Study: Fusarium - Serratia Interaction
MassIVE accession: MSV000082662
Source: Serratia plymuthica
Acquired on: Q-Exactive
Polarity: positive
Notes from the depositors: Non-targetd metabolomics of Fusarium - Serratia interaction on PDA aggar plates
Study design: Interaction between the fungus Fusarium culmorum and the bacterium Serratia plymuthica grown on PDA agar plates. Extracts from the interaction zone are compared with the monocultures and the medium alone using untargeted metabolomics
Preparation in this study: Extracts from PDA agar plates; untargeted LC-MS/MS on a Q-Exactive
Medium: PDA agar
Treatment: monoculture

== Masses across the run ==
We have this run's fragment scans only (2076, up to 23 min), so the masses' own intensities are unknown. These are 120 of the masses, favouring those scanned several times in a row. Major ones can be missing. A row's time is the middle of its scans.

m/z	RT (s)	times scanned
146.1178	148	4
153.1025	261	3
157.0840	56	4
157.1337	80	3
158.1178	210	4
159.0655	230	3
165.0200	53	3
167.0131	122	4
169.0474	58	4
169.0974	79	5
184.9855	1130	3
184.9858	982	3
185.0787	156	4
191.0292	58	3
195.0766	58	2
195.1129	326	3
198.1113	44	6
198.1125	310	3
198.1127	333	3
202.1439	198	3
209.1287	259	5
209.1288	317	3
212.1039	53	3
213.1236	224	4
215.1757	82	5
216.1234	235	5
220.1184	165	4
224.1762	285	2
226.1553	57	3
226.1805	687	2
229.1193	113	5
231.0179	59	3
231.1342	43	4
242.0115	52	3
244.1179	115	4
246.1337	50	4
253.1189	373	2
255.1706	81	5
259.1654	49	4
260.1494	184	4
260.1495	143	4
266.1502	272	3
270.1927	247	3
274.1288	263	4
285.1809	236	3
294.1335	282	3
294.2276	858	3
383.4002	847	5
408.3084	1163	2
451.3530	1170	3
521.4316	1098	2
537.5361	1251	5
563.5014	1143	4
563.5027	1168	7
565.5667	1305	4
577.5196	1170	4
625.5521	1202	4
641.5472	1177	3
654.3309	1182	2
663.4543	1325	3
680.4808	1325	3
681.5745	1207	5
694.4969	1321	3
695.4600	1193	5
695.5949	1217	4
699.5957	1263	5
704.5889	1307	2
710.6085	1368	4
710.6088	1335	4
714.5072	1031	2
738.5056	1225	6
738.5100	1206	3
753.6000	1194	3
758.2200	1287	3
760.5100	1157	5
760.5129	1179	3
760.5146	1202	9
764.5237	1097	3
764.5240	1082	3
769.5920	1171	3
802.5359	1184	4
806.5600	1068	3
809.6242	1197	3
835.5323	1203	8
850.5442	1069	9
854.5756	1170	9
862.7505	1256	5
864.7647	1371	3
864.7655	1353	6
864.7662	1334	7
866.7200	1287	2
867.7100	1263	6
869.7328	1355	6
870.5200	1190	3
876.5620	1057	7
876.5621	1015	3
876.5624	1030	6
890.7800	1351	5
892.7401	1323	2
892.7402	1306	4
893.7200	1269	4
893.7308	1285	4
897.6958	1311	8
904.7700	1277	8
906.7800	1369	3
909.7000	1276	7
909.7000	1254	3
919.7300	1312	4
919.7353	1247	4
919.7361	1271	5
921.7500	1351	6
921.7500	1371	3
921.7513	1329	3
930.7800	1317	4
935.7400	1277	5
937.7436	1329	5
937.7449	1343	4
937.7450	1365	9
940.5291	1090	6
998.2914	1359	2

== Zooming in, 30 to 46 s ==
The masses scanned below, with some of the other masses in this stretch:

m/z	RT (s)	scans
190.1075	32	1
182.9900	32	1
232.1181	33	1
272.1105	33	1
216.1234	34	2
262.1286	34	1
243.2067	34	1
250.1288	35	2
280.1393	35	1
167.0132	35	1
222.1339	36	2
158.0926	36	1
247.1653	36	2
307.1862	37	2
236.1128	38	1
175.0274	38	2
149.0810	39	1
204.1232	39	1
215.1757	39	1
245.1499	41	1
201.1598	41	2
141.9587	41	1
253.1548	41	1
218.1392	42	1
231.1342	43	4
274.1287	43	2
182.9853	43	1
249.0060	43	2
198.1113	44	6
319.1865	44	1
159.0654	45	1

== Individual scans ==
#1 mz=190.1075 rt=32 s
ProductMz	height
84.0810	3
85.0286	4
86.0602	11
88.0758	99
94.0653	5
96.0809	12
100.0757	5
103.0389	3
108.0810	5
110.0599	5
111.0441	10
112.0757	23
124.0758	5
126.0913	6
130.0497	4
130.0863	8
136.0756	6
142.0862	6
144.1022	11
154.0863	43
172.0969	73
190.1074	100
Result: Composition C8H16NO4+; not identified further.
Fragment ions: 85.0286 = C4H5O2+; 86.0602 = C4H8NO+; 88.0758 = C4H10NO+; 94.0653 = C6H8N+; 96.0809 = C6H10N+; 100.0757 = C5H10NO+; 108.0810 = C7H10N+; 110.0599 = C6H8NO+; 111.0441 = C6H7O2+; 112.0757 = C6H10NO+; 124.0758 = C7H10NO+; 126.0913 = C7H12NO+; 130.0863 = C6H12NO2+; 136.0756 = C8H10NO+; 142.0862 = C7H12NO2+; 144.1022 = C7H14NO2+; 154.0863 = C8H12NO2+; 172.0969 = C8H14NO3+; 190.1074 = C8H16NO4+ (precursor)

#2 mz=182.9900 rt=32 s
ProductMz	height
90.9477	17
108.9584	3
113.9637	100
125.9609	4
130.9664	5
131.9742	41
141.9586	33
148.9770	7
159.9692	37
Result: Reads as inorganic or metal-containing ion.

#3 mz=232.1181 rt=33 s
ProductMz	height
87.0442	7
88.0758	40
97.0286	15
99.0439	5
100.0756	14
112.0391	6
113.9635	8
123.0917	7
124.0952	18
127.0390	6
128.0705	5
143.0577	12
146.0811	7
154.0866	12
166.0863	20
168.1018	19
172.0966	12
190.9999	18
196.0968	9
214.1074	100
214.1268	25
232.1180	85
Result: Composition C10H18NO5+; not identified further.
Fragment ions: 87.0442 = C4H7O2+; 88.0758 = C4H10NO+; 97.0286 = C5H5O2+; 99.0439 = C5H7O2+; 100.0756 = C5H10NO+; 112.0391 = C5H6NO2+; 127.0390 = C6H7O3+; 128.0705 = C6H10NO2+; 146.0811 = C6H12NO3+; 154.0866 = C8H12NO2+; 166.0863 = C9H12NO2+; 168.1018 = C9H14NO2+; 172.0966 = C8H14NO3+; 196.0968 = C10H14NO3+; 214.1074 = C10H16NO4+; 232.1180 = C10H18NO5+ (precursor)

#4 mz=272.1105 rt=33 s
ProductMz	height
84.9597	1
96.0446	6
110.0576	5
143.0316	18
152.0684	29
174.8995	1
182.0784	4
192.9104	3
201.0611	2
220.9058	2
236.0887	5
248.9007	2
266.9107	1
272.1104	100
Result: Likely formula C10H19NO6 ([M+Na]+, ion C10H19NNaO6+). Class: Organooxygen compounds.
Fragment ions: 96.0446 = C5H6NO+; 110.0576 = C4H9NNaO+; 143.0316 = C4H8NaO4+; 152.0684 = C6H11NNaO2+; 182.0784 = C7H13NNaO3+; 272.1104 = C10H19NNaO6+ (precursor)
Candidates for C10H19NO6 [M+Na]+, with the chance of each: CC(=O)C(C)NC(C=O)C(O)C(O)C(O)CO (in silico) 0.12; CC(C)C(=O)NC(C=O)C(O)C(O)C(O)CO 0.08; CCCC(=O)NC(C=O)C(O)C(O)C(O)CO 0.04; something else 0.76

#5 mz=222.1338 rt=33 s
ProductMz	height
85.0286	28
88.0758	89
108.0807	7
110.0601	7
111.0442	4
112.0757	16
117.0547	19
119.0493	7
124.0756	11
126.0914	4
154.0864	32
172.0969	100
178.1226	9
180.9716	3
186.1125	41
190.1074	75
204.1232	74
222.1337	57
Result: Likely formula C9H19NO5 ([M+H]+, ion C9H20NO5+).
Fragment ions: 85.0286 = C4H5O2+; 88.0758 = C4H10NO+; 108.0807 = C7H10N+; 110.0601 = C6H8NO+; 111.0442 = C6H7O2+; 112.0757 = C6H10NO+; 117.0547 = C5H9O3+; 119.0493 = C8H7O+; 124.0756 = C7H10NO+; 126.0914 = C7H12NO+; 154.0864 = C8H12NO2+; 172.0969 = C8H14NO3+; 186.1125 = C9H16NO3+; 190.1074 = C8H16NO4+; 204.1232 = C9H18NO4+; 222.1337 = C9H20NO5+ (precursor)
Candidates for C9H19NO5 [M+H]+, with the chance of each: 2-(hydroxymethyl)-1-(2-methoxyethyl)piperidine-3,4,5-triol, COCCN1CC(O)C(O)C(O)C1CO 0.07; COCCNCC1OC(CO)C(O)C1O (in silico) 0.05; something else 0.88

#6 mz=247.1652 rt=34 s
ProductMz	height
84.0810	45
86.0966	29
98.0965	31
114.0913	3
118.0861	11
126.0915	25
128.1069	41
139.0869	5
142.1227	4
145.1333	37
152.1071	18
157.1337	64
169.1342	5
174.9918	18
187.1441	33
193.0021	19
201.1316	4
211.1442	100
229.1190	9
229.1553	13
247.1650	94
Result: Composition C11H23N2O4+; not identified further.
Fragment ions: 84.0810 = C5H10N+; 86.0966 = C5H12N+; 98.0965 = C6H12N+; 118.0861 = C5H12NO2+; 126.0915 = C7H12NO+; 128.1069 = C7H14NO+; 142.1227 = C8H16NO+; 145.1333 = C7H17N2O+; 152.1071 = C9H14NO+; 157.1337 = C8H17N2O+; 169.1342 = C9H17N2O+; 187.1441 = C9H19N2O2+; 211.1442 = C11H19N2O2+; 229.1553 = C11H21N2O3+; 247.1650 = C11H23N2O4+ (precursor)

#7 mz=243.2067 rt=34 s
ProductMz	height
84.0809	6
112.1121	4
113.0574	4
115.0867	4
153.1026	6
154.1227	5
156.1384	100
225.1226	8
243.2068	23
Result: Likely formula C13H26N2O2 ([M+H]+, ion C13H27N2O2+).
Fragment ions: 84.0809 = C5H10N+; 112.1121 = C7H14N+; 115.0867 = C5H11N2O+; 154.1227 = C9H16NO+; 156.1384 = C9H18NO+; 243.2068 = C13H27N2O2+ (precursor)

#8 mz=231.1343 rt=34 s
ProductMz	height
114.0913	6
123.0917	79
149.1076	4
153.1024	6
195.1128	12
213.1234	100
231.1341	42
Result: Likely formula C10H18N2O4 ([M+H]+, ion C10H19N2O4+).
Fragment ions: 114.0913 = C6H12NO+; 123.0917 = C7H11N2+; 153.1024 = C8H13N2O+; 195.1128 = C10H15N2O2+; 213.1234 = C10H17N2O3+; 231.1341 = C10H19N2O4+ (precursor)

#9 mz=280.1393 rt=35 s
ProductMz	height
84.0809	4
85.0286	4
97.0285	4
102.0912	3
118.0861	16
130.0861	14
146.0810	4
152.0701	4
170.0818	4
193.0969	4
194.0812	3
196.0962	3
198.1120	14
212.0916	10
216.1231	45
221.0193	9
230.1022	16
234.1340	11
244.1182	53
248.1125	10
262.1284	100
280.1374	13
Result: Likely formula C11H21NO7 ([M+H]+, ion C11H22NO7+). Class: Carboxylic acids and derivatives.
Fragment ions: 84.0809 = C5H10N+; 85.0286 = C4H5O2+; 118.0861 = C5H12NO2+; 130.0861 = C6H12NO2+; 170.0818 = C8H12NO3+; 198.1120 = C10H16NO3+; 212.0916 = C10H14NO4+; 216.1231 = C10H18NO4+; 230.1022 = C10H16NO5+; 234.1340 = C10H20NO5+; 244.1182 = C11H18NO5+; 248.1125 = C10H18NO6+; 262.1284 = C11H20NO6+; 280.1374 = C11H22NO7+ (precursor)
Candidates for C11H21NO7 [M+H]+, with the chance of each: N-(1-Deoxy-1-fructosyl)valine, CC(C)C(NCC1(O)OC(CO)C(O)C1O)C(=O)O 0.09; N-(1-deoxy-fructopyranos-1-yl)-valine betaine, CC(C)C(NCC1(O)OCC(O)C(O)C1O)C(=O)O 0.07; CC(C)C(NCC(=O)C(O)C(O)C(O)CO)C(=O)O 0.05; CC(C)C(NC(C=O)C(O)C(O)C(O)CO)C(=O)O 0.04; something else 0.75

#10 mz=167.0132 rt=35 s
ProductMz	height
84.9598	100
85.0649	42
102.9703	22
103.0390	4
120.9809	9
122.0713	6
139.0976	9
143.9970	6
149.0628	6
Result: Reads as inorganic or metal-containing ion. This scan alone may not settle the call.

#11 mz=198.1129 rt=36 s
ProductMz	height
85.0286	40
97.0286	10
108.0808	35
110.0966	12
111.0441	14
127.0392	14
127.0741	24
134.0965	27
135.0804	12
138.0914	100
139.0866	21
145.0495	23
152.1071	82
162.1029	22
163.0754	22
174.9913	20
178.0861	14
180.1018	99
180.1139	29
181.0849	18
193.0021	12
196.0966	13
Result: The ion is best explained as C10H16NO3+.
Fragment ions: 85.0286 = C4H5O2+; 97.0286 = C5H5O2+; 108.0808 = C7H10N+; 110.0966 = C7H12N+; 111.0441 = C6H7O2+; 127.0392 = C6H7O3+; 134.0965 = C9H12N+; 135.0804 = C9H11O+; 138.0914 = C8H12NO+; 152.1071 = C9H14NO+; 163.0754 = C10H11O2+; 180.1018 = C10H14NO2+

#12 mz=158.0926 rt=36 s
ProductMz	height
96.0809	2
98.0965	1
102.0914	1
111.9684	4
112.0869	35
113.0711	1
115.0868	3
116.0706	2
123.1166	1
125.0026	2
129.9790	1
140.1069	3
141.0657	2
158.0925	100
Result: Likely formula C6H11N3O2 ([M+H]+, ion C6H12N3O2+).
Fragment ions: 112.0869 = C5H10N3+; 115.0868 = C5H11N2O+; 116.0706 = C5H10NO2+; 141.0657 = C6H9N2O2+; 158.0925 = C6H12N3O2+ (precursor)

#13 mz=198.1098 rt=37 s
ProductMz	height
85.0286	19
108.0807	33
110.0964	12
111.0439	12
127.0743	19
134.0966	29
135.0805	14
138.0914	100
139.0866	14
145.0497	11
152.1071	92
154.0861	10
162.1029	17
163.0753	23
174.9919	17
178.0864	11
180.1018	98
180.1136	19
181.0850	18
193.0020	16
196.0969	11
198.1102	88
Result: No confident match or formula.

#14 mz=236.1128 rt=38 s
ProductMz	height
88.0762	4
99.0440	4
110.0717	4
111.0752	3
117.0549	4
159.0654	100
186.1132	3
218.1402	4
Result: Likely triacetin, CC(=O)OCC(COC(C)=O)OC(C)=O or a close isomer (C9H14O6, [M+NH4]+).
Fragment ions: 99.0440 = C5H7O2+; 159.0654 = C7H11O4+
Candidates for C9H14O6 [M+NH4]+, with the chance of each: triacetin, CC(=O)OCC(COC(C)=O)OC(C)=O 0.39; 1,1-diacetyloxypropan-2-yl acetate, CC(=O)OC(C)C(OC(C)=O)OC(C)=O 0.04; something else 0.57

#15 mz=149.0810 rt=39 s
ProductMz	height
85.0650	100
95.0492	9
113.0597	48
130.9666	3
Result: Composition C6H13O4+; not identified further.
Fragment ions: 85.0650 = C5H9O+; 95.0492 = C6H7O+; 113.0597 = C6H9O2+

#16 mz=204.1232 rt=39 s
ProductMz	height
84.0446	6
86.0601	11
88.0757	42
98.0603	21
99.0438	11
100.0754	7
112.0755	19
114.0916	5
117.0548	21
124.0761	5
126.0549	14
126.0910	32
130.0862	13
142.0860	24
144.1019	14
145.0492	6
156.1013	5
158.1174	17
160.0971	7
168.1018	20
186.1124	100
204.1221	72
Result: Comes out with scan 5, and together they fit one molecule, C9H19NO5, as [M+H]+ there and [M+H-H2O]+ here. That would make the ion C9H18NO4+.
Fragment ions: 84.0446 = C4H6NO+; 86.0601 = C4H8NO+; 88.0757 = C4H10NO+; 98.0603 = C5H8NO+; 99.0438 = C5H7O2+; 100.0754 = C5H10NO+; 112.0755 = C6H10NO+; 114.0916 = C6H12NO+; 117.0548 = C5H9O3+; 124.0761 = C7H10NO+; 126.0549 = C6H8NO2+; 126.0910 = C7H12NO+; 130.0862 = C6H12NO2+; 142.0860 = C7H12NO2+; 144.1019 = C7H14NO2+; 145.0492 = C6H9O4+; 156.1013 = C8H14NO2+; 158.1174 = C8H16NO2+; 160.0971 = C7H14NO3+; 168.1018 = C9H14NO2+; 186.1124 = C9H16NO3+; 204.1221 = C9H18NO4+ (precursor)

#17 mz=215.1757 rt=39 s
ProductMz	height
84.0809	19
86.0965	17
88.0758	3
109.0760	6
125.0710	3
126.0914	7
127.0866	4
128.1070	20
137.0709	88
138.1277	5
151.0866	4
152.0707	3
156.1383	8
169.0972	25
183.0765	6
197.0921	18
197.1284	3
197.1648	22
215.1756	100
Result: Likely formula C11H22N2O2 ([M+H]+, ion C11H23N2O2+).

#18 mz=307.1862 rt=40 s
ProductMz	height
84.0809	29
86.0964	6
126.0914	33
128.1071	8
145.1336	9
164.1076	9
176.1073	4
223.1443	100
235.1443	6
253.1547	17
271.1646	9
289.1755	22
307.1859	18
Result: Likely formula C13H26N2O6 ([M+H]+, ion C13H27N2O6+). Class: Organooxygen compounds.
Fragment ions: 84.0809 = C5H10N+; 86.0964 = C5H12N+; 126.0914 = C7H12NO+; 128.1071 = C7H14NO+; 145.1336 = C7H17N2O+; 164.1076 = C10H14NO+; 176.1073 = C11H14NO+; 223.1443 = C12H19N2O2+; 235.1443 = C13H19N2O2+; 253.1547 = C13H21N2O3+; 271.1646 = C13H23N2O4+; 289.1755 = C13H25N2O5+; 307.1859 = C13H27N2O6+ (precursor)
Candidates for C13H26N2O6 [M+H]+, with the chance of each: CC(=O)NCCCCCNCC(=O)C(O)C(O)C(O)CO (in silico) 0.18; CC(=O)NCCCCCNCC1(O)OC(CO)C(O)C1O (in silico) 0.03; something else 0.79

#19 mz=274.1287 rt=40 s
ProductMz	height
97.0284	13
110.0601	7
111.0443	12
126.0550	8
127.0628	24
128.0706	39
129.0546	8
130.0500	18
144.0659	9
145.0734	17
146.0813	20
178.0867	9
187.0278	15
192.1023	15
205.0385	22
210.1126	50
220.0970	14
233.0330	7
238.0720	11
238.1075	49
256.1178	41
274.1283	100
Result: Likely formula C12H19NO6 ([M+H]+, ion C12H20NO6+).
Fragment ions: 97.0284 = C5H5O2+; 110.0601 = C6H8NO+; 111.0443 = C6H7O2+; 126.0550 = C6H8NO2+; 128.0706 = C6H10NO2+; 129.0546 = C6H9O3+; 130.0500 = C5H8NO3+; 144.0659 = C6H10NO3+; 146.0813 = C6H12NO3+; 178.0867 = C10H12NO2+; 192.1023 = C11H14NO2+; 210.1126 = C11H16NO3+; 220.0970 = C12H14NO3+; 238.1075 = C12H16NO4+; 256.1178 = C12H18NO5+; 274.1283 = C12H20NO6+ (precursor)

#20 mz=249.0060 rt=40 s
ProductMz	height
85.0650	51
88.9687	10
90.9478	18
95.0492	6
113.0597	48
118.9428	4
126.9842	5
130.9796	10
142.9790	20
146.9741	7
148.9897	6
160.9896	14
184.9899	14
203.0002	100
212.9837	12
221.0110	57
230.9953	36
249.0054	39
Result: Neutral losses: H2O to 230.9953, CO to 221.0110, CH2O2 to 203.0002, CH2O2 + H2O to 184.9899. Candidate ion formulas, none certain: C8H9O7S+, score 0.34.

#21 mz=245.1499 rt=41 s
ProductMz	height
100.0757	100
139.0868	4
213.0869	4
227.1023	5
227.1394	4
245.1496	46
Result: Likely formula C11H20N2O4 ([M+H]+, ion C11H21N2O4+).
Fragment ions: 100.0757 = C5H10NO+; 139.0868 = C7H11N2O+; 245.1496 = C11H21N2O4+ (precursor)

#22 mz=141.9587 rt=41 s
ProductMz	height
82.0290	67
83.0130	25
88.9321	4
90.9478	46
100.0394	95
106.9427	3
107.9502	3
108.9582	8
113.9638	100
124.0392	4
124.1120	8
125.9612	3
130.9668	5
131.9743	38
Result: Reads as iron adduct ion (FeC3H4NO2+).

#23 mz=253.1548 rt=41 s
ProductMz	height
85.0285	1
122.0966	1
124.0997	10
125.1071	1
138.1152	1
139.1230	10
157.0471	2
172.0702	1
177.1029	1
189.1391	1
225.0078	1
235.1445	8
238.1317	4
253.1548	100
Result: Tentative composition C13H21N2O3+.
Fragment ions: 85.0285 = C4H5O2+; 122.0966 = C8H12N+; 125.1071 = C7H13N2+; 139.1230 = C8H15N2+; 177.1029 = C10H13N2O+; 189.1391 = C12H17N2+; 235.1445 = C13H19N2O2+; 238.1317 = C12H18N2O3+•; 253.1548 = C13H21N2O3+ (precursor)

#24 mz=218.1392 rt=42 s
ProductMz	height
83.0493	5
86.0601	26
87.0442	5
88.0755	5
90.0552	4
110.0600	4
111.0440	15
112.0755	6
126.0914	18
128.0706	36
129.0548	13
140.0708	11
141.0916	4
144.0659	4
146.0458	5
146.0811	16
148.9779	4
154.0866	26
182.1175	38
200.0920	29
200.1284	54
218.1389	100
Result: Composition C10H20NO4+; not identified further.
Fragment ions: 83.0493 = C5H7O+; 86.0601 = C4H8NO+; 87.0442 = C4H7O2+; 88.0755 = C4H10NO+; 90.0552 = C3H8NO2+; 110.0600 = C6H8NO+; 111.0440 = C6H7O2+; 112.0755 = C6H10NO+; 126.0914 = C7H12NO+; 128.0706 = C6H10NO2+; 129.0548 = C6H9O3+; 140.0708 = C7H10NO2+; 141.0916 = C8H13O2+; 144.0659 = C6H10NO3+; 146.0458 = C5H8NO4+; 146.0811 = C6H12NO3+; 154.0866 = C8H12NO2+; 182.1175 = C10H16NO2+; 200.1284 = C10H18NO3+; 218.1389 = C10H20NO4+ (precursor)

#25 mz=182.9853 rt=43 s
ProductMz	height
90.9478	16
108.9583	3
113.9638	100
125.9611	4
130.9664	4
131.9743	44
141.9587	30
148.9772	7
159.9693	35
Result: Reads as inorganic or metal-containing ion.

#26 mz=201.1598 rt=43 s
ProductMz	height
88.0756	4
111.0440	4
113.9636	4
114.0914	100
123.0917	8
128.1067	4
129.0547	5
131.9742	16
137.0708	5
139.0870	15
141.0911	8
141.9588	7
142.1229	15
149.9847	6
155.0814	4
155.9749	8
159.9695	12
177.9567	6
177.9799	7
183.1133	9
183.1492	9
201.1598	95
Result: Likely formula C10H20N2O2 ([M+H]+, ion C10H21N2O2+).
Fragment ions: 88.0756 = C4H10NO+; 114.0914 = C6H12NO+; 123.0917 = C7H11N2+; 128.1067 = C7H14NO+; 139.0870 = C7H11N2O+; 141.0911 = C8H13O2+; 142.1229 = C8H16NO+; 183.1492 = C10H19N2O+; 201.1598 = C10H21N2O2+ (precursor)

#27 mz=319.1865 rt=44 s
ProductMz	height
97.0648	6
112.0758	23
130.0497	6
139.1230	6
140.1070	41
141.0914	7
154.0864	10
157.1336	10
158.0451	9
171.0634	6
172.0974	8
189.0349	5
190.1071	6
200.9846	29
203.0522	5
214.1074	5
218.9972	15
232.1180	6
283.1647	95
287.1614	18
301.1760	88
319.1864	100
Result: Likely formula C14H26N2O6 ([M+H]+, ion C14H27N2O6+).
Fragment ions: 97.0648 = C6H9O+; 112.0758 = C6H10NO+; 130.0497 = C5H8NO3+; 139.1230 = C8H15N2+; 140.1070 = C8H14NO+; 141.0914 = C8H13O2+; 154.0864 = C8H12NO2+; 157.1336 = C8H17N2O+; 158.0451 = C6H8NO4+; 172.0974 = C8H14NO3+; 190.1071 = C8H16NO4+; 214.1074 = C10H16NO4+; 232.1180 = C10H18NO5+; 283.1647 = C14H23N2O4+; 287.1614 = C13H23N2O5+; 301.1760 = C14H25N2O5+; 319.1864 = C14H27N2O6+ (precursor)

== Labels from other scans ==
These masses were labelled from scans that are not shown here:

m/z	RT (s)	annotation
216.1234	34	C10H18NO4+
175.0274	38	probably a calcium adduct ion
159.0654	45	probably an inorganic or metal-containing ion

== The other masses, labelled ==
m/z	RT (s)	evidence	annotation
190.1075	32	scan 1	C8H16NO4+
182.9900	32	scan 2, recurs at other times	probably an inorganic or metal-containing ion (perhaps background, or a peak's tail)
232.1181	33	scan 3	C10H18NO5+
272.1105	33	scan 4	probably C10H19NO6 [M+Na]+
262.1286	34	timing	probably [M+H-H2O]+ of the molecule that gives 280.1393 (C11H21NO7)
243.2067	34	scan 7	probably C13H26N2O2 [M+H]+
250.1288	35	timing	probably [M+H]+ of the molecule that gives 272.1105 (C10H19NO6)
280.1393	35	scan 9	probably C11H21NO7 [M+H]+
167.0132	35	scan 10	probably an inorganic or metal-containing ion
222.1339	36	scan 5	probably C9H19NO5 [M+H]+
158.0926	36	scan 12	probably C6H11N3O2 [M+H]+
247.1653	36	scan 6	C11H23N2O4+
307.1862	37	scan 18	probably C13H26N2O6 [M+H]+
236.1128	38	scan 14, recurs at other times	likely triacetin or an isomer, C9H14O6 [M+NH4]+ (perhaps background, or a peak's tail)
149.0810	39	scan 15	C6H13O4+
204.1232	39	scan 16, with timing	probably [M+H-H2O]+ of the molecule that gives 222.1339 (C9H19NO5)
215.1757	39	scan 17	probably C11H22N2O2 [M+H]+
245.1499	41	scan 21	probably C11H20N2O4 [M+H]+
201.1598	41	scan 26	probably C10H20N2O2 [M+H]+
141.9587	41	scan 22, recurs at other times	probably an iron adduct ion (perhaps background, or a peak's tail)
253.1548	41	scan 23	tentatively C13H21N2O3+
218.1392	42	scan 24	C10H20NO4+
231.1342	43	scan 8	probably C10H18N2O4 [M+H]+
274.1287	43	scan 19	probably C12H19NO6 [M+H]+
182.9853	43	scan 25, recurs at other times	probably an inorganic or metal-containing ion (perhaps background, or a peak's tail)
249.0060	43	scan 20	unlabelled
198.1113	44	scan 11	C10H16NO3+
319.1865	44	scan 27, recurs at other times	probably C14H26N2O6 [M+H]+ (perhaps background, or a peak's tail)

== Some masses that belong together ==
- At 33 s, 2 masses probably come from one molecule, C10H19NO6: 272.1105 [M+Na]+ and 250.1288 [M+H]+.
- At 35 s, 2 masses probably come from one molecule, C11H21NO7: 280.1393 [M+H]+ and 262.1286 [M+H-H2O]+.
- At 36 s, 2 masses probably come from one molecule, C9H19NO5: 222.1339 [M+H]+ and 204.1232 [M+H-H2O]+.